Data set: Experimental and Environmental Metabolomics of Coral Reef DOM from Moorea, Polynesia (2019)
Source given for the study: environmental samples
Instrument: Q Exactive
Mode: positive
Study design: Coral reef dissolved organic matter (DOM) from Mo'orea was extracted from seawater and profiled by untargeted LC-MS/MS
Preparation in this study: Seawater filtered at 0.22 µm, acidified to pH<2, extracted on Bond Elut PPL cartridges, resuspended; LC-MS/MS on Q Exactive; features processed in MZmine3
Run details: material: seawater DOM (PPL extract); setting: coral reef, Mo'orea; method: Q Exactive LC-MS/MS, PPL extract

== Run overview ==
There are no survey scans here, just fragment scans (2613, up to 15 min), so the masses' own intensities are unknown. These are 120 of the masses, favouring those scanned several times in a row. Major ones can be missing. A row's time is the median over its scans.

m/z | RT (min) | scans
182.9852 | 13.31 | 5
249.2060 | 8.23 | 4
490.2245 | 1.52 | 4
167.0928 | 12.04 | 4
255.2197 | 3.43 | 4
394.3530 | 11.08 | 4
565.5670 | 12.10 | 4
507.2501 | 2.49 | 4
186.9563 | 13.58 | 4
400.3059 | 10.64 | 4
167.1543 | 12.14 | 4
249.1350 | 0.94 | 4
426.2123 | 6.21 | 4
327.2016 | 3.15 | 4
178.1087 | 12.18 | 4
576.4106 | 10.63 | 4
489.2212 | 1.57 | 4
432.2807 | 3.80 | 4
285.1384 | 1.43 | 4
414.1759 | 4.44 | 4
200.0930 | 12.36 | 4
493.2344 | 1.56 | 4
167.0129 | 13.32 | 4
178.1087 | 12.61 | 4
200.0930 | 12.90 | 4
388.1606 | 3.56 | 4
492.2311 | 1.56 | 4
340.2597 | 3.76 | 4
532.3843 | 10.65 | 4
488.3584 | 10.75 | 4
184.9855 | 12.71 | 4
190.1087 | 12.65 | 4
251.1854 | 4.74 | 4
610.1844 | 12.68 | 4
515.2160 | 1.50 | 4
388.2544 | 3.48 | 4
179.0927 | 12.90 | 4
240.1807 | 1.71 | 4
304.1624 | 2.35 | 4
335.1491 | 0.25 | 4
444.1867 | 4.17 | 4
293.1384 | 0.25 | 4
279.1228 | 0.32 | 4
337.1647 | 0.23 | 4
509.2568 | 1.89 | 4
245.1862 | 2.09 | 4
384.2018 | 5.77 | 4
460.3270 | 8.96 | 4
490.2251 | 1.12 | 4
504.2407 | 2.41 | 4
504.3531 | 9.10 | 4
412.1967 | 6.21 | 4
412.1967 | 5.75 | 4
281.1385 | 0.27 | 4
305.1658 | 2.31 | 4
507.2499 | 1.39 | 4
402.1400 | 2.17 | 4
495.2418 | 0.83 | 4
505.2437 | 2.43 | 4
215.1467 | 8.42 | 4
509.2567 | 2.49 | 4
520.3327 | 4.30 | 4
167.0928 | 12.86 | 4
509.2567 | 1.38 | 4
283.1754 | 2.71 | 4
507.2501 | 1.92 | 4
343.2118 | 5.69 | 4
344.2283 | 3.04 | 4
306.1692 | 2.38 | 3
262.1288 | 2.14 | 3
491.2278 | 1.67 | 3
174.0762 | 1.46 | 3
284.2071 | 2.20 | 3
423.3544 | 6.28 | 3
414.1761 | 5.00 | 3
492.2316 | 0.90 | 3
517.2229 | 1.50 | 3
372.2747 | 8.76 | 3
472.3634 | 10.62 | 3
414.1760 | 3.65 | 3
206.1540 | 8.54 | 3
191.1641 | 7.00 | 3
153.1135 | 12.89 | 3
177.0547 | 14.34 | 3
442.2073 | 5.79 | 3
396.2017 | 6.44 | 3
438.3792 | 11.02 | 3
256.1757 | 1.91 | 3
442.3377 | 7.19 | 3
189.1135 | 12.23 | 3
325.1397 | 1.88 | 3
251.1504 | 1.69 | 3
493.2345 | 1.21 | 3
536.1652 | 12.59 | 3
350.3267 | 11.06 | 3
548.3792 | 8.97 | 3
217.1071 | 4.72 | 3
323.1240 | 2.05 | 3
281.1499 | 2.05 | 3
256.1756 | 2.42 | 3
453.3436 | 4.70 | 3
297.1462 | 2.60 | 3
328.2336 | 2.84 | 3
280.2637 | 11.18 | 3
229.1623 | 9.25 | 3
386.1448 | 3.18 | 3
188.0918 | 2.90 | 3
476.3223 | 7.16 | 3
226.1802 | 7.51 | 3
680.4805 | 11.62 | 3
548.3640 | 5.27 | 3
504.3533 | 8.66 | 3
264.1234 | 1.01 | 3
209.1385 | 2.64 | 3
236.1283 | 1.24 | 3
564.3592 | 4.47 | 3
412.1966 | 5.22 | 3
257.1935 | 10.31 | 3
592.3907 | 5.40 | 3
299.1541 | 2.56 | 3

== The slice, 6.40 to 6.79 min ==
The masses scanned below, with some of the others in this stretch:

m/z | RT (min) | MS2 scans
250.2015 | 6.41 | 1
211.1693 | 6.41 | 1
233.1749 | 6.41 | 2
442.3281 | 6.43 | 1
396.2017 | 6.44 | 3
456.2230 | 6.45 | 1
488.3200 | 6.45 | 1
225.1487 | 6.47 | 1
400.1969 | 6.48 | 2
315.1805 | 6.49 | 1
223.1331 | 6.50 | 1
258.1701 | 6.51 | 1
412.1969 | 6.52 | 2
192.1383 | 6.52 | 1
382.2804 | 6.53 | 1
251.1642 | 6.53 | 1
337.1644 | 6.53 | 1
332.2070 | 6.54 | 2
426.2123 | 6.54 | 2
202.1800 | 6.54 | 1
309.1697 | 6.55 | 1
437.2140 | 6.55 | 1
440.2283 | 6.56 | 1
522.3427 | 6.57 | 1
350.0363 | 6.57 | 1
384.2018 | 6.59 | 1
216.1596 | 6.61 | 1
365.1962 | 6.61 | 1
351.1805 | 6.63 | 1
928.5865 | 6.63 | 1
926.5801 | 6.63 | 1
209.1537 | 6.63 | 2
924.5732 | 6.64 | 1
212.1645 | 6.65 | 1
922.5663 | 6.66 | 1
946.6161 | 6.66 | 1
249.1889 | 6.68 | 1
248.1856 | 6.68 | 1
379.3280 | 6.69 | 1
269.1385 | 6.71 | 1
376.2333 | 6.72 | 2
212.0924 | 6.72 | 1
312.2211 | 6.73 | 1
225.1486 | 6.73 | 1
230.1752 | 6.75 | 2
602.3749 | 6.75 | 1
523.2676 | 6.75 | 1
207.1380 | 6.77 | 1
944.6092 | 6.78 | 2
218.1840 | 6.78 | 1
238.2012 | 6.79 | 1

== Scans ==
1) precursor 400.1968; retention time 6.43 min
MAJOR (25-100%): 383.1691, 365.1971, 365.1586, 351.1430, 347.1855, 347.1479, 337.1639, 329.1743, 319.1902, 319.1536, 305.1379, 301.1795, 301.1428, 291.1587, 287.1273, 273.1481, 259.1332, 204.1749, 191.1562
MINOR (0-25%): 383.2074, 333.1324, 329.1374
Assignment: The ion is C19H30NO8+. (p = 1.00).
Peak formulas, by exact mass:
  383.1691 C19H27O8+
  365.1586 C19H25O7+
  351.1430 C18H23O7+
  337.1639 C18H25O6+
  319.1536 C18H23O5+
  305.1379 C17H21O5+
  301.1428 C18H21O4+
  291.1587 C17H23O4+
  287.1273 C17H19O4+
  273.1481 C17H21O3+
  259.1332 C16H19O3+
  204.1749 C14H22N+

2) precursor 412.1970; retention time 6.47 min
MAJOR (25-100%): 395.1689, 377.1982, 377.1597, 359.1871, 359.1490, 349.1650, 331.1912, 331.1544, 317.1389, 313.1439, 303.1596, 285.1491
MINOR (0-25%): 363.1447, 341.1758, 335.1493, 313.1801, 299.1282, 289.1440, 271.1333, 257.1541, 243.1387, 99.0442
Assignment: C20H30NO8+; most likely C20H26O8 as [M+NH4]+. No structure assigned. (p = 0.96).
Peak formulas, by exact mass:
  377.1597 C20H25O7+
  363.1447 C19H23O7+
  359.1490 C20H23O6+
  349.1650 C19H25O6+
  335.1493 C18H23O6+
  331.1544 C19H23O5+
  317.1389 C18H21O5+
  313.1439 C19H21O4+
  303.1596 C18H23O4+
  299.1282 C18H19O4+
  289.1440 C17H21O4+
  285.1491 C18H21O3+
  271.1333 C17H19O3+
  257.1541 C17H21O2+
  243.1387 C16H19O2+
  99.0442 C5H7O2+

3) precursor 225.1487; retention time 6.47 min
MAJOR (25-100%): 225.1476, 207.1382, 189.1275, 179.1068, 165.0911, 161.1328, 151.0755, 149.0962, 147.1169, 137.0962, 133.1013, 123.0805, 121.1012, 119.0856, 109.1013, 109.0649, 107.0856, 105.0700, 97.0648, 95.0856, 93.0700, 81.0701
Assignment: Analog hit: Walleminone | C=C1CC(O)C(O)C(C)C(=O)CC2C1CC2(C)C | [M+H]+ | delta -28.0313 | -C2H4. Ion C13H21O3+, neutral C13H20O3. The formula is firmer than the structure.
Peak formulas, by exact mass:
  225.1476 C13H21O3+ precursor
  207.1382 C13H19O2+
  189.1275 C13H17O+
  179.1068 C11H15O2+
  165.0911 C10H13O2+
  161.1328 C12H17+
  151.0755 C9H11O2+
  149.0962 C10H13O+
  147.1169 C11H15+
  137.0962 C9H13O+
  133.1013 C10H13+
  123.0805 C8H11O+
  121.1012 C9H13+
  119.0856 C9H11+
  109.1013 C8H13+
  109.0649 C7H9O+
  107.0856 C8H11+
  105.0700 C8H9+
  97.0648 C6H9O+
  95.0856 C7H11+
  93.0700 C7H9+
  81.0701 C6H9+

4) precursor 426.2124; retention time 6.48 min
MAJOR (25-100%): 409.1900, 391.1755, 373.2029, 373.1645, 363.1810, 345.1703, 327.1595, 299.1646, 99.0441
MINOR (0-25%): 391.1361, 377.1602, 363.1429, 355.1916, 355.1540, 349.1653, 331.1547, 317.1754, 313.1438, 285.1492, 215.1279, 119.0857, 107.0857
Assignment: C21H32NO8+; most likely C21H28O8 as [M+NH4]+. No structure assigned. (p = 0.98).
Peak formulas, by exact mass:
  391.1755 C21H27O7+
  377.1602 C20H25O7+
  373.1645 C21H25O6+
  363.1810 C20H27O6+
  363.1429 C19H23O7+
  355.1540 C21H23O5+
  349.1653 C19H25O6+
  345.1703 C20H25O5+
  331.1547 C19H23O5+
  327.1595 C20H23O4+
  317.1754 C19H25O4+
  313.1438 C19H21O4+
  299.1646 C19H23O3+
  285.1492 C18H21O3+
  215.1279 C11H19O4+
  119.0857 C9H11+
  107.0857 C8H11+
  99.0441 C5H7O2+

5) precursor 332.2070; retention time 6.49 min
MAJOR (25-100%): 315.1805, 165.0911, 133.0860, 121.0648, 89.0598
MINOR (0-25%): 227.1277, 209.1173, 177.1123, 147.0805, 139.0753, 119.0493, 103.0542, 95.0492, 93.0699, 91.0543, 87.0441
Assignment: [M+NH4]+ of C16H26O6, probably 2-[2-[2-[2-(2-phenoxyethoxy)ethoxy]ethoxy]ethoxy]ethanol, OCCOCCOCCOCCOCCOc1ccccc1. (p = 0.76). Likely class: Phenol ethers.
Chance of each structure for C16H26O6 [M+NH4]+:
  0.76 2-[2-[2-[2-(2-phenoxyethoxy)ethoxy]ethoxy]ethoxy]ethanol, OCCOCCOCCOCCOCCOc1ccccc1
  0.24 not listed
Peak formulas, by exact mass:
  315.1805 C16H27O6+
  177.1123 C8H17O4+
  165.0911 C10H13O2+
  147.0805 C10H11O+
  133.0860 C6H13O3+
  121.0648 C8H9O+
  93.0699 C7H9+
  89.0598 C4H9O2+

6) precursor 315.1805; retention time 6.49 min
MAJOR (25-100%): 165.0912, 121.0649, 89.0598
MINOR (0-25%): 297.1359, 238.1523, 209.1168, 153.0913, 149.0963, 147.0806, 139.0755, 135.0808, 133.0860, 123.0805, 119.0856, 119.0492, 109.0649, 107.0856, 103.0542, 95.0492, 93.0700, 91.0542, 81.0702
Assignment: Appears at about the same time as scan 5, and together they fit one molecule, C16H26O6, as [M+NH4]+ there and [M+H]+ here. Tentatively 2-[2-[2-[2-(2-phenoxyethoxy)ethoxy]ethoxy]ethoxy]ethanol, OCCOCCOCCOCCOCCOc1ccccc1 (C16H26O6, [M+H]+). (p = 0.52). Likely class: Phenol ethers.
Chance of each structure for C16H26O6 [M+H]+:
  0.52 2-[2-[2-[2-(2-phenoxyethoxy)ethoxy]ethoxy]ethoxy]ethanol, OCCOCCOCCOCCOCCOc1ccccc1
  0.48 not listed
Peak formulas, by exact mass:
  209.1168 C12H17O3+
  165.0912 C10H13O2+
  153.0913 C9H13O2+
  147.0806 C10H11O+
  133.0860 C6H13O3+
  121.0649 C8H9O+
  119.0856 C9H11+
  107.0856 C8H11+
  95.0492 C6H7O+
  93.0700 C7H9+
  91.0542 C7H7+
  89.0598 C4H9O2+

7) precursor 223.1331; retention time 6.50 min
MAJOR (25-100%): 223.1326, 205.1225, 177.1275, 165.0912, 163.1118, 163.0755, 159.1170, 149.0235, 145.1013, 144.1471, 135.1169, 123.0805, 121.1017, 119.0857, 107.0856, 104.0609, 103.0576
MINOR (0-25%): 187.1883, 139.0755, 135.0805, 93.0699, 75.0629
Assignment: The ion is C13H19O3+. (p = 0.98).
Chance of each structure for C13H18O3 [M+H]+:
  0.08 CC(=O)C=CC12OC1(C)C(=O)CCC2(C)C
  0.03 Annuionone B, CC(=O)C=CC1C2(C)COC1(C)CC(=O)C2
  0.89 not listed
Peak formulas, by exact mass:
  223.1326 C13H19O3+ precursor
  205.1225 C13H17O2+
  177.1275 C12H17O+
  165.0912 C10H13O2+
  163.1118 C11H15O+
  163.0755 C10H11O2+
  159.1170 C12H15+
  145.1013 C11H13+
  139.0755 C8H11O2+
  135.1169 C10H15+
  135.0805 C9H11O+
  123.0805 C8H11O+
  121.1017 C9H13+
  119.0857 C9H11+
  107.0856 C8H11+
  93.0699 C7H9+

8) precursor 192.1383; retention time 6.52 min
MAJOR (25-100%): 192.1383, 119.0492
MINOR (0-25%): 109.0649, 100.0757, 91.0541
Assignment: The ion is C12H18NO+. (p = 1.00).
Peak formulas, by exact mass:
  192.1383 C12H18NO+ precursor
  119.0492 C8H7O+
  100.0757 C5H10NO+

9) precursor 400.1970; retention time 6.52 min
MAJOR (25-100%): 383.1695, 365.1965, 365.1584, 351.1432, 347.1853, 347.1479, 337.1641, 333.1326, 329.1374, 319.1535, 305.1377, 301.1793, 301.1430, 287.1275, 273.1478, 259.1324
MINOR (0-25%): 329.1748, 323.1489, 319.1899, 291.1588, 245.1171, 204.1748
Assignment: C19H30NO8+; most likely C19H26O8 as [M+NH4]+. No structure assigned. (p = 0.94).
Peak formulas, by exact mass:
  383.1695 C19H27O8+
  351.1432 C18H23O7+
  337.1641 C18H25O6+
  333.1326 C18H21O6+
  323.1489 C17H23O6+
  319.1535 C18H23O5+
  305.1377 C17H21O5+
  301.1430 C18H21O4+
  291.1588 C17H23O4+
  287.1275 C17H19O4+
  273.1478 C17H21O3+
  259.1324 C16H19O3+
  204.1748 C14H22N+

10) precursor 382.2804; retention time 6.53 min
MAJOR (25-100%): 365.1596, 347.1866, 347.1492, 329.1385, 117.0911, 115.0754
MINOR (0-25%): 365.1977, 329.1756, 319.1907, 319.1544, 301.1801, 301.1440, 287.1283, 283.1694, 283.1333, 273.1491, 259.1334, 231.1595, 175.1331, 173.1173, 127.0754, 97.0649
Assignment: C18H40NO7+; most likely C18H36O7 as [M+NH4]+. No structure assigned. Much of the strong signal is not assigned to this ion.

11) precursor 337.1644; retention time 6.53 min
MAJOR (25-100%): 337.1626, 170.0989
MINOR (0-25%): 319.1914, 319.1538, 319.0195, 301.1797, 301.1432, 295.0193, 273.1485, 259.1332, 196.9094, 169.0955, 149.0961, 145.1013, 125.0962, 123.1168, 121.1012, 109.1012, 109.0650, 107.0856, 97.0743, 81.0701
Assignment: C18H25O6+; most likely C18H24O6 as [M+H]+. No structure assigned. Much of the strong signal is not assigned to this ion.

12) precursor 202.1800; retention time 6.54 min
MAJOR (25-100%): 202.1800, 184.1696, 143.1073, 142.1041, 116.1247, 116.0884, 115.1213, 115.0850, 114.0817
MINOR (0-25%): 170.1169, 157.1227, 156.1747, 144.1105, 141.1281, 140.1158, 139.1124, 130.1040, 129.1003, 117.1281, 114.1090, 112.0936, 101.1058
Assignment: Best ion formula, uncertain: C11H24NO2+. Much of the strong signal is not assigned to this ion.

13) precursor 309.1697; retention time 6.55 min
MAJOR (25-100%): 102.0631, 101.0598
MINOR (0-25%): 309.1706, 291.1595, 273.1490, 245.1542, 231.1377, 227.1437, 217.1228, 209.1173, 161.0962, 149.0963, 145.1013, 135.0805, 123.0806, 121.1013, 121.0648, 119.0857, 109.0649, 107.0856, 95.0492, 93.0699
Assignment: C17H25O5+; most likely C17H24O5 as [M+H]+. No structure assigned. (p = 0.81).
Peak formulas, by exact mass:
  309.1706 C17H25O5+ precursor
  291.1595 C17H23O4+
  273.1490 C17H21O3+
  245.1542 C16H21O2+
  231.1377 C15H19O2+
  227.1437 C16H19O+
  217.1228 C14H17O2+
  209.1173 C12H17O3+
  161.0962 C11H13O+
  149.0963 C10H13O+
  145.1013 C11H13+
  135.0805 C9H11O+
  123.0806 C8H11O+
  121.1013 C9H13+
  121.0648 C8H9O+
  119.0857 C9H11+
  109.0649 C7H9O+
  107.0856 C8H11+
  101.0598 C5H9O2+
  95.0492 C6H7O+
  93.0699 C7H9+

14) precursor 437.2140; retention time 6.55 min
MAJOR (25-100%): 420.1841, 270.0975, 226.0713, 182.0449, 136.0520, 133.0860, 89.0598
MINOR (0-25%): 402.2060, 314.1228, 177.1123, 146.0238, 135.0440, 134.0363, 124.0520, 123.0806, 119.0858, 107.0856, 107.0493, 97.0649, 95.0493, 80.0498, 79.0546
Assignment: Fragments with one fitting formula: 133.0860 C6H13O3+, 123.0806 C8H11O+, 119.0858 C9H11+, 107.0856 C8H11+, 107.0493 C7H7O+, 97.0649 C6H9O+, 95.0493 C6H7O+, 89.0598 C4H9O2+, 80.0498 C5H6N+, 79.0546 C6H7+. Formula: undetermined. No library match.

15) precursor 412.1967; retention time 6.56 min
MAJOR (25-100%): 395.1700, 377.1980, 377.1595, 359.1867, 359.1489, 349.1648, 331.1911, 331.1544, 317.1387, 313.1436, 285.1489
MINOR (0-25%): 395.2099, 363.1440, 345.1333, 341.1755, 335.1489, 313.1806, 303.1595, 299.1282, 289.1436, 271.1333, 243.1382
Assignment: C20H30NO8+; most likely C20H26O8 as [M+NH4]+. No structure assigned. (p = 0.96).
Peak formulas, by exact mass:
  395.1700 C20H27O8+
  377.1595 C20H25O7+
  363.1440 C19H23O7+
  359.1489 C20H23O6+
  349.1648 C19H25O6+
  345.1333 C19H21O6+
  335.1489 C18H23O6+
  331.1544 C19H23O5+
  317.1387 C18H21O5+
  313.1436 C19H21O4+
  303.1595 C18H23O4+
  299.1282 C18H19O4+
  289.1436 C17H21O4+
  285.1489 C18H21O3+
  271.1333 C17H19O3+
  243.1382 C16H19O2+

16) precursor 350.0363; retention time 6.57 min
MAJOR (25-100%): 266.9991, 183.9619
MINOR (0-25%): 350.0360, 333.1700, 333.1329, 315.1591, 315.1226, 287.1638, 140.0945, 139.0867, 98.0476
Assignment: Reads as siloxane background ion. (p = 0.95)

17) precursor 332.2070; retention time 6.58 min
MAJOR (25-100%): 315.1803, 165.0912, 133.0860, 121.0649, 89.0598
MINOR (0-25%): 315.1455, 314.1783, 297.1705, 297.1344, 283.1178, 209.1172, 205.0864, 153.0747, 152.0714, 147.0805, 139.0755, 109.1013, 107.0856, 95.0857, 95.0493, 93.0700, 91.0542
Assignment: The ion is C16H30NO6+. (p = 1.00). Likely class: Phenol ethers.
Peak formulas, by exact mass:
  315.1803 C16H27O6+
  297.1705 C16H25O5+
  165.0912 C10H13O2+
  152.0714 C8H10NO2+
  147.0805 C10H11O+
  139.0755 C8H11O2+
  133.0860 C6H13O3+
  121.0649 C8H9O+
  109.1013 C8H13+
  107.0856 C8H11+
  95.0857 C7H11+
  95.0493 C6H7O+
  93.0700 C7H9+
  91.0542 C7H7+
  89.0598 C4H9O2+

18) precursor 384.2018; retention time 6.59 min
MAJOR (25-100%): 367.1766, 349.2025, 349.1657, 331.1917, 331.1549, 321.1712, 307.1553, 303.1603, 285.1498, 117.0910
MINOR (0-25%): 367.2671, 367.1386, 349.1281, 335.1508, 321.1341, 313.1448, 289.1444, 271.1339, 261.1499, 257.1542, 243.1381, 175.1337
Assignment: C19H30NO7+; most likely C19H26O7 as [M+NH4]+. No structure assigned. (p = 0.97).
Peak formulas, by exact mass:
  367.1766 C19H27O7+
  349.1657 C19H25O6+
  331.1549 C19H23O5+
  321.1341 C17H21O6+
  303.1603 C18H23O4+
  289.1444 C17H21O4+
  271.1339 C17H19O3+
  257.1542 C17H21O2+
  243.1381 C16H19O2+
  175.1337 C9H19O3+
  117.0910 C6H13O2+

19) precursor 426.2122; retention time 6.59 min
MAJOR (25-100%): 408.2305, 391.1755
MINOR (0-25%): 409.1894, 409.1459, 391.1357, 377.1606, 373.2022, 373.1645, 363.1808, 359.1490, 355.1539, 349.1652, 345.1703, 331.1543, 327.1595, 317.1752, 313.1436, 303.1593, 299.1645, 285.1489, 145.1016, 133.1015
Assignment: C21H32NO8+; most likely C21H28O8 as [M+NH4]+. No structure assigned.

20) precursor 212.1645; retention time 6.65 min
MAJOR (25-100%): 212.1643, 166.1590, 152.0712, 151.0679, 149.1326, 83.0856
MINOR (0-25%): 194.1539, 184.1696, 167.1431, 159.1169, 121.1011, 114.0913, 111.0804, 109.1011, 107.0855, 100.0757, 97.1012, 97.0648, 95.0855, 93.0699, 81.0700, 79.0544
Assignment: The ion is C12H22NO2+. (p = 1.00).
Chance of each structure:
  0.16 azacyclotridecane-2,13-dione, O=C1CCCCCCCCCCC(=O)N1 as [M+H]+
  0.09 12-amino-12-oxododecanoic acid, NC(=O)CCCCCCCCCCC(=O)O as [M+H-H2O]+ (in silico)
  0.75 not listed
Peak formulas, by exact mass:
  212.1643 C12H22NO2+ precursor
  194.1539 C12H20NO+
  184.1696 C11H22NO+
  167.1431 C11H19O+
  166.1590 C11H20N+
  159.1169 C12H15+
  149.1326 C11H17+
  121.1011 C9H13+
  114.0913 C6H12NO+
  111.0804 C7H11O+
  109.1011 C8H13+
  107.0855 C8H11+
  100.0757 C5H10NO+
  97.1012 C7H13+
  97.0648 C6H9O+
  95.0855 C7H11+
  93.0699 C7H9+
  83.0856 C6H11+
  81.0700 C6H9+
  79.0544 C6H7+

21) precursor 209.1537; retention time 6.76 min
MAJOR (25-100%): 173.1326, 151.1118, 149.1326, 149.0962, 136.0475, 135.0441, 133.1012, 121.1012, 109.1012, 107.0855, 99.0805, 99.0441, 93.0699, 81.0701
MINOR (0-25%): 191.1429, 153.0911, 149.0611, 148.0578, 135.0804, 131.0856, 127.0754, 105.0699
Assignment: C13H21O2+; most likely C13H20O2 as [M+H]+. No structure assigned. (p = 0.79).
Peak formulas, by exact mass:
  191.1429 C13H19O+
  173.1326 C13H17+
  153.0911 C9H13O2+
  151.1118 C10H15O+
  149.1326 C11H17+
  149.0962 C10H13O+
  135.0804 C9H11O+
  133.1012 C10H13+
  131.0856 C10H11+
  127.0754 C7H11O2+
  121.1012 C9H13+
  109.1012 C8H13+
  107.0855 C8H11+
  105.0699 C8H9+
  99.0805 C6H11O+
  99.0441 C5H7O2+
  93.0699 C7H9+
  81.0701 C6H9+

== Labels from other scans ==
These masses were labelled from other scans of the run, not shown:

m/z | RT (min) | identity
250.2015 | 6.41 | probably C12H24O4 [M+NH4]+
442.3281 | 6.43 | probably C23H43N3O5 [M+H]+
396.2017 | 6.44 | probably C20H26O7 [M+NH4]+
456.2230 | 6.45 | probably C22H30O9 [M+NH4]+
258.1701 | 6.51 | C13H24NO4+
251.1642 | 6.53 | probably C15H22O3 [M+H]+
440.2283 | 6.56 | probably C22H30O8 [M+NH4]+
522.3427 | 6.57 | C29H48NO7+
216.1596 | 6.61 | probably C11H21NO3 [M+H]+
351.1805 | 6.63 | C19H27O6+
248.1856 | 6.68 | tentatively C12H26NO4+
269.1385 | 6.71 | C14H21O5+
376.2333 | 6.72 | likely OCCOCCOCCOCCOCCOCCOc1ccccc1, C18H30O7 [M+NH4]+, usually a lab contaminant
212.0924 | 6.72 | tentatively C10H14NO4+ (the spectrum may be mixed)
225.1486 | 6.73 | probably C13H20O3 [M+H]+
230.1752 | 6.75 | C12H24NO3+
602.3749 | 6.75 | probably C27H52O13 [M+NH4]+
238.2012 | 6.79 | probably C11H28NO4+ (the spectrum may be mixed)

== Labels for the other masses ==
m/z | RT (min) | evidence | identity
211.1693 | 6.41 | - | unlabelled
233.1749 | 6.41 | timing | probably [M+H]+ of the molecule that gives 250.2015 (C12H24O4)
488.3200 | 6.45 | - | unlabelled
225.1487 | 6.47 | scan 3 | probably C13H20O3 [M+H]+
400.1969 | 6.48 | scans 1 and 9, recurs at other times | probably C19H26O8 [M+NH4]+ (perhaps background, or a peak's tail)
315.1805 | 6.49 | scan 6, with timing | probably [M+H]+ of the molecule that gives 332.2070 (C16H26O6), usually a lab contaminant
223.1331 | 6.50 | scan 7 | C13H19O3+
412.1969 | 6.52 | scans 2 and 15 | probably C20H26O8 [M+NH4]+
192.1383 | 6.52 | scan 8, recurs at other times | C12H18NO+ (perhaps background, or a peak's tail)
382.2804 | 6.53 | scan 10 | probably C18H36O7 [M+NH4]+ (the spectrum may be mixed)
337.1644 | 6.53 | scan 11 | probably C18H24O6 [M+H]+ (the spectrum may be mixed)
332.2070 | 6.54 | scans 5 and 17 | likely 2-[2-[2-[2-(2-phenoxyethoxy)ethoxy]ethoxy]ethoxy]ethanol, C16H26O6 [M+NH4]+, usually a lab contaminant
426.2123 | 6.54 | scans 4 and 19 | probably C21H28O8 [M+NH4]+
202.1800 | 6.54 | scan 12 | tentatively C11H24NO2+ (the spectrum may be mixed)
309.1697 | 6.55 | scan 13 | probably C17H24O5 [M+H]+
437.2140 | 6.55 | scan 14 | unlabelled
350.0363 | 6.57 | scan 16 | probably a siloxane background ion
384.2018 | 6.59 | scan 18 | probably C19H26O7 [M+NH4]+
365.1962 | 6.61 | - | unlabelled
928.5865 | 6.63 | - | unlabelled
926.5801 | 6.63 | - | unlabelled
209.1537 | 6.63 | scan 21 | probably C13H20O2 [M+H]+
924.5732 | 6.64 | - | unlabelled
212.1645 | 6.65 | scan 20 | C12H22NO2+
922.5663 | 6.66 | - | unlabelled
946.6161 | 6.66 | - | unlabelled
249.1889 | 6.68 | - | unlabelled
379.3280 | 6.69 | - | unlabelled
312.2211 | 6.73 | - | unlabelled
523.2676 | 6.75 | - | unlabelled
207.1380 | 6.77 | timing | probably [M+H-H2O]+ of the molecule that gives 225.1486 (C13H20O3)
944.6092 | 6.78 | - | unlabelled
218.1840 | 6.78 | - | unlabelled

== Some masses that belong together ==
- At 6.41 min, 2 masses probably come from one molecule, C12H24O4: 250.2015 [M+NH4]+ and 233.1749 [M+H]+.
- At 6.54 min, 2 masses probably come from one molecule, likely 2-[2-[2-[2-(2-phenoxyethoxy)ethoxy]ethoxy]ethoxy]ethanol (C16H26O6), usually a lab contaminant: 332.2070 [M+NH4]+ and 315.1805 [M+H]+.
- At 6.73 min, 2 masses probably come from one molecule, C13H20O3: 225.1486 [M+H]+ and 207.1380 [M+H-H2O]+.